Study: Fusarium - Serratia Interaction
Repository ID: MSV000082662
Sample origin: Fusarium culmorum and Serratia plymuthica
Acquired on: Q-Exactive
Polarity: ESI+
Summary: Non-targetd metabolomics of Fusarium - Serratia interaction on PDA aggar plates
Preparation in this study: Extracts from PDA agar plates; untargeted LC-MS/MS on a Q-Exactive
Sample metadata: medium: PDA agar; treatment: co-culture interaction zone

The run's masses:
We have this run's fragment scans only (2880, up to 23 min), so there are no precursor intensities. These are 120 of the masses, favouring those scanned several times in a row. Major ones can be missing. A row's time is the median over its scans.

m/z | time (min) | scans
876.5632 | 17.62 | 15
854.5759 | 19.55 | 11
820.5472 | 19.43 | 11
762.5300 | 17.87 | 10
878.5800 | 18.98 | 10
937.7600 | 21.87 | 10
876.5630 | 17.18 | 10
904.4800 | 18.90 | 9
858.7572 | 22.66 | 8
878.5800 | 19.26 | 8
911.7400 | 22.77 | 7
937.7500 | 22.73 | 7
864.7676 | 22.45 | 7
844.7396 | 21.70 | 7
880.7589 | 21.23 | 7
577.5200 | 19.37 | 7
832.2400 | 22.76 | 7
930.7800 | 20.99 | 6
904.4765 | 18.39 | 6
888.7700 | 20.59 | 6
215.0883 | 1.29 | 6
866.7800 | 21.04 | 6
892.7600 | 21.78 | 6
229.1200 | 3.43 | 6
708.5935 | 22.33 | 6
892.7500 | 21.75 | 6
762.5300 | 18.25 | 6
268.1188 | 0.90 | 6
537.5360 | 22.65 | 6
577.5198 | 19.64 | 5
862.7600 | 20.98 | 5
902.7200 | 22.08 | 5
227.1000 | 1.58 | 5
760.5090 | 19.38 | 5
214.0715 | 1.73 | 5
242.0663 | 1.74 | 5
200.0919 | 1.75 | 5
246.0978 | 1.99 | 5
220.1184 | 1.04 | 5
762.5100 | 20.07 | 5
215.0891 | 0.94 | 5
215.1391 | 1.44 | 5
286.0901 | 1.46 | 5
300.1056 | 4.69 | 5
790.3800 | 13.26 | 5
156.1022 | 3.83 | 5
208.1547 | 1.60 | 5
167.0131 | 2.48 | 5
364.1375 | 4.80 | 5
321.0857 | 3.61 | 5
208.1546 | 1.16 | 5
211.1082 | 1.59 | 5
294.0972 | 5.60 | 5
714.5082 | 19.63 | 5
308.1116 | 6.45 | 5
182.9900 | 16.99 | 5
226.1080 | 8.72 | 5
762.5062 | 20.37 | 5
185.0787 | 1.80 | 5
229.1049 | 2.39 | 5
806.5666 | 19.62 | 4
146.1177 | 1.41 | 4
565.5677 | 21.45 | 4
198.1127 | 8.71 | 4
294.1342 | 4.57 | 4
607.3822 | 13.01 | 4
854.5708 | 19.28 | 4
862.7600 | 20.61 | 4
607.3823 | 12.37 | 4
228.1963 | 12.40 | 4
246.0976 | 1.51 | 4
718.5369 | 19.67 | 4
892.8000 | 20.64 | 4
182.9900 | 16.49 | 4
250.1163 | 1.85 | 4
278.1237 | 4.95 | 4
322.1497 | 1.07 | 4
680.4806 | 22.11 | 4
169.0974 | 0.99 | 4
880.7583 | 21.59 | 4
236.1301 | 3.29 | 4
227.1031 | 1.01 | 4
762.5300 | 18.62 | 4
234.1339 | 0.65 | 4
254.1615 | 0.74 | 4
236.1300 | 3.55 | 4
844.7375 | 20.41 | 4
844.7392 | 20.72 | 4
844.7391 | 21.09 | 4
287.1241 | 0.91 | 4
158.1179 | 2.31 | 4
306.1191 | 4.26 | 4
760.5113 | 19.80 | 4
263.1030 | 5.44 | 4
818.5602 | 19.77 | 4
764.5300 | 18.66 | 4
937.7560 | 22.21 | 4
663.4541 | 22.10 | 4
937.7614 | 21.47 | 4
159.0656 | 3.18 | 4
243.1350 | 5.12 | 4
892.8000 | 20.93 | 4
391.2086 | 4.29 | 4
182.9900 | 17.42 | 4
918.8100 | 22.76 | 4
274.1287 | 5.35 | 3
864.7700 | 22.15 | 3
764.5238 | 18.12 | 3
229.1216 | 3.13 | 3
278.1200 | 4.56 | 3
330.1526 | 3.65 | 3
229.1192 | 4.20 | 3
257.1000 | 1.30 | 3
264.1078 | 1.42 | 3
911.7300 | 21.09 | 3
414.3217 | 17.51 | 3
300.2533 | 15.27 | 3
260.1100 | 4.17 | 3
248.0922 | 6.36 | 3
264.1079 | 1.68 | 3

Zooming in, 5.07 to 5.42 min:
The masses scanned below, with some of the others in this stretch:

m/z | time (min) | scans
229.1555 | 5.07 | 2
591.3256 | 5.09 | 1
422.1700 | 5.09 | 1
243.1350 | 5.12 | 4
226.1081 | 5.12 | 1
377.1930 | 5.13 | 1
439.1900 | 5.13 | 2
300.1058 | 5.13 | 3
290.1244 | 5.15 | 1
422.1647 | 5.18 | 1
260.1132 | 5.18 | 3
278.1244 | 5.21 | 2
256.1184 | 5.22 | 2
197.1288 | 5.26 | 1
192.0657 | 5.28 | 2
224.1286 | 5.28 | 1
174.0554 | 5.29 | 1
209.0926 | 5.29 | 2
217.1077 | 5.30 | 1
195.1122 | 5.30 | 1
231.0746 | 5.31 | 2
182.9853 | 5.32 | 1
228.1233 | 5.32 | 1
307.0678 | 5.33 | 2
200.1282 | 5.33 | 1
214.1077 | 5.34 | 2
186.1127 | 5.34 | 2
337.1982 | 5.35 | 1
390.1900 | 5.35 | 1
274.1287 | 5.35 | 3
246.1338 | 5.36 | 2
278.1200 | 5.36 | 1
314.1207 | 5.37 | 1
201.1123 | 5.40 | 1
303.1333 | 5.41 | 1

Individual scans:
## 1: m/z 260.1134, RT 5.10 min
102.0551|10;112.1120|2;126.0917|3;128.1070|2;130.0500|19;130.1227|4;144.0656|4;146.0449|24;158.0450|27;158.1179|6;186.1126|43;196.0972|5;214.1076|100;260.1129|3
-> Ion formula C11H18NO6+; adduct and structure open. Estimated probability 1.00. Likely class: Carboxylic acids and derivatives.
Annotated peaks: 260.1129: C11H18NO6+ (precursor); 214.1076: C10H16NO4+ loss of CH2O2; 196.0972: C10H14NO3+ loss of CH2O2 + H2O; 186.1126: C9H16NO3+ loss of C2H2O3; 158.1179: C8H16NO2+; 158.0450: C6H8NO4+; 146.0449: C5H8NO4+; 130.1227: C7H16NO+; 130.0500: C5H8NO3+; 102.0551: C4H8NO2+

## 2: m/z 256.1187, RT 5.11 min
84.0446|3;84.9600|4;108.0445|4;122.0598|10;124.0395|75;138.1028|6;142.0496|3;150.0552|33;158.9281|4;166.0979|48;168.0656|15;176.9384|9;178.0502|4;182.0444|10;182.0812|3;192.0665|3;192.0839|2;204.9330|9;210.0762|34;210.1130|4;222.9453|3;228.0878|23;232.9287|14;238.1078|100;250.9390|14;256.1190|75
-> Best ion formula, uncertain: C12H18NO5+. Estimated probability 0.67.
Annotated peaks: 256.1190: C12H18NO5+ (precursor); 238.1078: C12H16NO4+ loss of H2O; 228.0878: C10H14NO5+ loss of C2H4; 210.0762: C10H12NO4+ loss of C2H6O; 182.0444: C8H8NO4+ loss of C4H10O; 178.0502: C9H8NO3+; 168.0656: C8H10NO3+ loss of C4H8O2; 166.0979: C10H14O2+•; 150.0552: C8H8NO2+; 124.0395: C6H6NO2+; 122.0598: C7H8NO+

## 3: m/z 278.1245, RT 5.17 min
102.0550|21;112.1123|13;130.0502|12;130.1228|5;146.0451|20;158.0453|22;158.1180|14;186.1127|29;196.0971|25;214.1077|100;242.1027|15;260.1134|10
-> Ion C11H20NO7+, likely [M+H]+ of C11H19NO7; structure open. Estimated probability 0.99. Likely class: Carboxylic acids and derivatives.
Annotated peaks: 260.1134: C11H18NO6+ loss of H2O; 242.1027: C11H16NO5+ loss of 2 H2O; 214.1077: C10H16NO4+ loss of CH2O2 + H2O; 196.0971: C10H14NO3+; 186.1127: C9H16NO3+ loss of C2H4O4; 158.1180: C8H16NO2+; 158.0453: C6H8NO4+; 146.0451: C5H8NO4+; 130.1228: C7H16NO+; 130.0502: C5H8NO3+; 112.1123: C7H14N+; 102.0550: C4H8NO2+
Possible structures for C11H19NO7 [M+H]+ (probability): CC(C)CC(NC(C(=O)O)C(O)CC(=O)O)C(=O)O (in silico) (0.13); CC(C)CC(NC(CC(O)C(=O)O)C(=O)O)C(=O)O (in silico) (0.06); other (0.81)

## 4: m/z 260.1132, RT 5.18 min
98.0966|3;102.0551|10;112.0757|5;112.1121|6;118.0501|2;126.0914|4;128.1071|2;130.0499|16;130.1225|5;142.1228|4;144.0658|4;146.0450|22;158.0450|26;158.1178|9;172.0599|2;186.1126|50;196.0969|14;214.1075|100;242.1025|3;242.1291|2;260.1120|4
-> Ion formula C11H18NO6+; adduct and structure open. Estimated probability 1.00. Likely class: Carboxylic acids and derivatives.
Annotated peaks: 260.1120: C11H18NO6+ (precursor); 214.1075: C10H16NO4+ loss of CH2O2; 196.0969: C10H14NO3+ loss of CH2O2 + H2O; 186.1126: C9H16NO3+ loss of C2H2O3; 158.1178: C8H16NO2+; 158.0450: C6H8NO4+; 146.0450: C5H8NO4+; 130.1225: C7H16NO+; 130.0499: C5H8NO3+; 126.0914: C7H12NO+; 112.1121: C7H14N+; 112.0757: C6H10NO+; 102.0551: C4H8NO2+

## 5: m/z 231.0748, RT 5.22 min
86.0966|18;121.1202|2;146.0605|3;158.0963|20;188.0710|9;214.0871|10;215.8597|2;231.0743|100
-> Ion formula C10H12N2NaO3+; adduct and structure open. This ion alone may not settle the call.

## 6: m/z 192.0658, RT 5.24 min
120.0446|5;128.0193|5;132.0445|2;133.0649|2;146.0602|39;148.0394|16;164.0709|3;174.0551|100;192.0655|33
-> Ion formula C10H10NO3+; adduct and structure open. Estimated probability 1.00.
Annotated peaks: 192.0655: C10H10NO3+ (precursor); 174.0551: C10H8NO2+ loss of H2O; 148.0394: C8H6NO2+ loss of C2H4O; 146.0602: C9H8NO+ loss of CH2O2; 120.0446: C7H6NO+ loss of C3H4O2

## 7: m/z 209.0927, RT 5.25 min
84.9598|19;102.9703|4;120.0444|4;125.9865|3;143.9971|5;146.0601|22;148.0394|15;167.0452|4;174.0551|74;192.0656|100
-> Ion formula C10H13N2O3+; adduct and structure open. Estimated probability 1.00.
Annotated peaks: 192.0656: C10H10NO3+ loss of NH3; 174.0551: C10H8NO2+ loss of H2O + NH3; 148.0394: C8H6NO2+ loss of C2H7NO; 146.0601: C9H8NO+ loss of CH5NO2

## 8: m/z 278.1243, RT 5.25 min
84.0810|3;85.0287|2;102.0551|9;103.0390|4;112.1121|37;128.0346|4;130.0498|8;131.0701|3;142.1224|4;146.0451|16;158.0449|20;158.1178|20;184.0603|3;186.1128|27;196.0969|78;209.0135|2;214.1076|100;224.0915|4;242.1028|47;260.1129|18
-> Ion C11H20NO7+, likely [M+H]+ of C11H19NO7; structure open. Estimated probability 0.98.
Annotated peaks: 260.1129: C11H18NO6+ loss of H2O; 242.1028: C11H16NO5+ loss of 2 H2O; 214.1076: C10H16NO4+ loss of CH2O2 + H2O; 196.0969: C10H14NO3+; 186.1128: C9H16NO3+ loss of C2H4O4; 158.1178: C8H16NO2+; 158.0449: C6H8NO4+; 146.0451: C5H8NO4+; 130.0498: C5H8NO3+; 112.1121: C7H14N+; 102.0551: C4H8NO2+

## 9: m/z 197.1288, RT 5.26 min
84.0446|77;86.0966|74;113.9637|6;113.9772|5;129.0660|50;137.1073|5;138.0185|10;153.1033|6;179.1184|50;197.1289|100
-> Ion formula C10H17N2O2+; adduct and structure open. Estimated probability 0.93. Likely class: Carboxylic acids and derivatives.
Annotated peaks: 197.1289: C10H17N2O2+ (precursor); 179.1184: C10H15N2O+ loss of H2O; 153.1033: C8H13N2O+ loss of C2H4O; 137.1073: C8H13N2+ loss of C2H4O2; 129.0660: C5H9N2O2+ loss of C5H8; 86.0966: C5H12N+; 84.0446: C4H6NO+

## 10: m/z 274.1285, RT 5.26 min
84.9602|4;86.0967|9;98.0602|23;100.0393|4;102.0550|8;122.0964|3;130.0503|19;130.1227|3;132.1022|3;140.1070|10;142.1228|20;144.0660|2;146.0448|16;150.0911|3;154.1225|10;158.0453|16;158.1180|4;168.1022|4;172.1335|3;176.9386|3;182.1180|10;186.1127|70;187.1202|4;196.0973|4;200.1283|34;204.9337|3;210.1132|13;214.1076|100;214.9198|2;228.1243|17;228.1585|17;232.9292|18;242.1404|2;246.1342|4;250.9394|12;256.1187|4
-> Ion C12H20NO6+, likely [M+H]+ of C12H19NO6; structure open. Estimated probability 0.96. Likely class: Carboxylic acids and derivatives.
Annotated peaks: 228.1243: C11H18NO4+ loss of CH2O2; 214.1076: C10H16NO4+ loss of C2H4O2; 210.1132: C11H16NO3+ loss of CH2O2 + H2O; 200.1283: C10H18NO3+ loss of C2H2O3; 186.1127: C9H16NO3+ loss of C3H4O3; 182.1180: C10H16NO2+ loss of C2H4O4; 168.1022: C9H14NO2+; 158.0453: C6H8NO4+; 154.1225: C9H16NO+; 146.0448: C5H8NO4+; 142.1228: C8H16NO+; 140.1070: C8H14NO+; 130.0503: C5H8NO3+; 102.0550: C4H8NO2+; 98.0602: C5H8NO+; 86.0967: C5H12N+

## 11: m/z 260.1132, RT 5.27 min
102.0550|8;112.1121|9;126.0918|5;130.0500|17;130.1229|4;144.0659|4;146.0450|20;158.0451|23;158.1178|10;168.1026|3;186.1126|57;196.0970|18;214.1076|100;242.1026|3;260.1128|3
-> Ion formula C11H18NO6+; adduct and structure open. Estimated probability 1.00. Likely class: Carboxylic acids and derivatives.
Annotated peaks: 260.1128: C11H18NO6+ (precursor); 214.1076: C10H16NO4+ loss of CH2O2; 196.0970: C10H14NO3+ loss of CH2O2 + H2O; 186.1126: C9H16NO3+ loss of C2H2O3; 158.1178: C8H16NO2+; 158.0451: C6H8NO4+; 146.0450: C5H8NO4+; 130.1229: C7H16NO+; 130.0500: C5H8NO3+; 126.0918: C7H12NO+; 112.1121: C7H14N+; 102.0550: C4H8NO2+

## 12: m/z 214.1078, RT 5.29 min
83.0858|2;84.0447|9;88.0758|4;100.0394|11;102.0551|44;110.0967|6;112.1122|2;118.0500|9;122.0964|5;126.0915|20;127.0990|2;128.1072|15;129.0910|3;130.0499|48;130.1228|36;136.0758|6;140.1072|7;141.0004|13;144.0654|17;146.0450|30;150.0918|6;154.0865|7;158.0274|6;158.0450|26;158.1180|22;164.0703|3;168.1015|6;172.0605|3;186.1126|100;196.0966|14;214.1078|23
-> Ion formula C10H16NO4+; adduct and structure open. Estimated probability 0.99.
Annotated peaks: 214.1078: C10H16NO4+ (precursor); 196.0966: C10H14NO3+ loss of H2O; 186.1126: C9H16NO3+ loss of CO; 168.1015: C9H14NO2+ loss of CH2O2; 158.1180: C8H16NO2+ loss of C2O2; 158.0450: C6H8NO4+ loss of C4H8; 154.0865: C8H12NO2+ loss of C2H4O2; 150.0918: C9H12NO+ loss of CH2O2 + H2O; 146.0450: C5H8NO4+ loss of C5H8; 144.0654: C6H10NO3+ loss of C4H6O; 140.1072: C8H14NO+ loss of C2H2O3; 136.0758: C8H10NO+ loss of C2H6O3; 130.1228: C7H16NO+ loss of C3O3; 130.0499: C5H8NO3+ loss of C5H8O; 128.1072: C7H14NO+ loss of C3H2O3; 126.0915: C7H12NO+ loss of C3H4O3; 122.0964: C8H12N+ loss of C2H4O4; 118.0500: C4H8NO3+ loss of C6H8O; 110.0967: C7H12N+; 102.0551: C4H8NO2+; 100.0394: C4H6NO2+; 88.0758: C4H10NO+; 84.0447: C4H6NO+

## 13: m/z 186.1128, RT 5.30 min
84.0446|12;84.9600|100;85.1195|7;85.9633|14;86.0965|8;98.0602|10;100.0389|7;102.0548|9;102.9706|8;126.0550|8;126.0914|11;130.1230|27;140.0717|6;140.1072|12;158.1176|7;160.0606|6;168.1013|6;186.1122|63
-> Ion C9H16NO3+, likely [M+H]+ of C9H15NO3; structure open.

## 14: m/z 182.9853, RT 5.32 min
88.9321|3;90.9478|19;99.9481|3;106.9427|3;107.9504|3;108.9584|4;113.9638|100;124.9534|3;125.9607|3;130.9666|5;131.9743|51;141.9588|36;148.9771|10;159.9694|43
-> Likely inorganic or metal-containing ion. Estimated probability 0.80.

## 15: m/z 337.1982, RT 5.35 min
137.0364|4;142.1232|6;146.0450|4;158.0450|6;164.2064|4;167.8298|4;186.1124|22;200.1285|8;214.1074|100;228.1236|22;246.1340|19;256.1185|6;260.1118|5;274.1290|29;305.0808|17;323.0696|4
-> Best ion formula, uncertain: C14H29N2O7+. Much of the strong signal is not assigned to this ion.

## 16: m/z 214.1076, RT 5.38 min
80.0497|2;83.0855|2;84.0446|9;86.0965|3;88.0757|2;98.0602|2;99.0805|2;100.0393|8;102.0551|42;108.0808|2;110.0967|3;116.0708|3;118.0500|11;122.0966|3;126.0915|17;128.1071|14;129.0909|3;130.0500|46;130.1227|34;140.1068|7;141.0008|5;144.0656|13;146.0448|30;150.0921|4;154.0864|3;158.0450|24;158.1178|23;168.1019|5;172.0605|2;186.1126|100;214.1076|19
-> Ion C10H16NO4+, likely [M+H]+ of C10H15NO4; structure open. Estimated probability 0.89.
Annotated peaks: 214.1076: C10H16NO4+ (precursor); 186.1126: C9H16NO3+ loss of CO; 168.1019: C9H14NO2+ loss of CH2O2; 158.1178: C8H16NO2+ loss of C2O2; 158.0450: C6H8NO4+ loss of C4H8; 146.0448: C5H8NO4+ loss of C5H8; 144.0656: C6H10NO3+ loss of C4H6O; 140.1068: C8H14NO+ loss of C2H2O3; 130.1227: C7H16NO+ loss of C3O3; 130.0500: C5H8NO3+ loss of C5H8O; 128.1071: C7H14NO+ loss of C3H2O3; 126.0915: C7H12NO+ loss of C3H4O3; 118.0500: C4H8NO3+ loss of C6H8O; 102.0551: C4H8NO2+; 100.0393: C4H6NO2+; 84.0446: C4H6NO+

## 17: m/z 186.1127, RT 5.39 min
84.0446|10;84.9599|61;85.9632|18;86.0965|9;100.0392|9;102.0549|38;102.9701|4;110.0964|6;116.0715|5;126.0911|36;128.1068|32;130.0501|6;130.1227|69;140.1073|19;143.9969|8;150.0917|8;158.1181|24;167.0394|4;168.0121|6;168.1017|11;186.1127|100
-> Ion C9H16NO3+, likely [M+H]+ of C9H15NO3; structure open. Estimated probability 0.72.
Annotated peaks: 186.1127: C9H16NO3+ (precursor); 168.1017: C9H14NO2+ loss of H2O; 158.1181: C8H16NO2+ loss of CO; 150.0917: C9H12NO+ loss of 2 H2O; 140.1073: C8H14NO+ loss of CH2O2; 130.1227: C7H16NO+ loss of C2O2; 130.0501: C5H8NO3+ loss of C4H8; 128.1068: C7H14NO+ loss of C2H2O2; 126.0911: C7H12NO+ loss of C2H4O2; 116.0715: C5H10NO2+ loss of C4H6O; 110.0964: C7H12N+ loss of C2H4O3; 102.0549: C4H8NO2+ loss of C5H8O; 100.0392: C4H6NO2+ loss of C5H10O; 86.0965: C5H12N+; 84.0446: C4H6NO+

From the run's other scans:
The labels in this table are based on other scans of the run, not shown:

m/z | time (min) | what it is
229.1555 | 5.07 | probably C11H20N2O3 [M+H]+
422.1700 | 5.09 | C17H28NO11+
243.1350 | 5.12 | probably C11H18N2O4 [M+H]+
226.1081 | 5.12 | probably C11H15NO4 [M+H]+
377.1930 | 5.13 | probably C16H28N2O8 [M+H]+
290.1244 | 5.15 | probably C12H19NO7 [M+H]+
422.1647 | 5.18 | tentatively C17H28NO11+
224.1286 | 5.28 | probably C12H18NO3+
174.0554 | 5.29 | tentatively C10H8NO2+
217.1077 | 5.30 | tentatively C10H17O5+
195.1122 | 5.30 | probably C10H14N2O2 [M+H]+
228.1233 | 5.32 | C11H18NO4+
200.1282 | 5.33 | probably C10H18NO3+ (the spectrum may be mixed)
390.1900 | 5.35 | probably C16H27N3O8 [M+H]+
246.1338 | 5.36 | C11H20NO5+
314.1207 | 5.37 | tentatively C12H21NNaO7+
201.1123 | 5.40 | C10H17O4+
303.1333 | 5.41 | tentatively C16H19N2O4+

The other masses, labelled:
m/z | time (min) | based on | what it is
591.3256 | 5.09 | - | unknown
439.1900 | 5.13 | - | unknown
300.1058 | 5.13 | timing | probably [M+Na]+ of the molecule that gives 278.1244 (C11H19NO7)
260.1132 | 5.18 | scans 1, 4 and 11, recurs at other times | C11H18NO6+ (perhaps background, or a peak's tail)
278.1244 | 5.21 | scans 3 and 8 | probably C11H19NO7 [M+H]+
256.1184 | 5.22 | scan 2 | tentatively C12H18NO5+
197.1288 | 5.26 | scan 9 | C10H17N2O2+
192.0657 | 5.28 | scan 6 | C10H10NO3+
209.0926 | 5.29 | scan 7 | C10H13N2O3+
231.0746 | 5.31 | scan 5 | probably C10H12N2NaO3+
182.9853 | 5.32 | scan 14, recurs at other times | probably an inorganic or metal-containing ion (perhaps background, or a peak's tail)
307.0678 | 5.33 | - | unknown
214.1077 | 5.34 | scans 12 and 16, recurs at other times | probably C10H15NO4 [M+H]+ (perhaps background, or a peak's tail)
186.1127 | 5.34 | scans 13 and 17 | probably C9H15NO3 [M+H]+
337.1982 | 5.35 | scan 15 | tentatively C14H29N2O7+ (the spectrum may be mixed)
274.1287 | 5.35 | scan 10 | probably C12H19NO6 [M+H]+
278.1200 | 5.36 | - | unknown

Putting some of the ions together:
- At 5.21 min, 2 masses probably come from one molecule, C11H19NO7: 278.1244 [M+H]+ and 300.1058 [M+Na]+.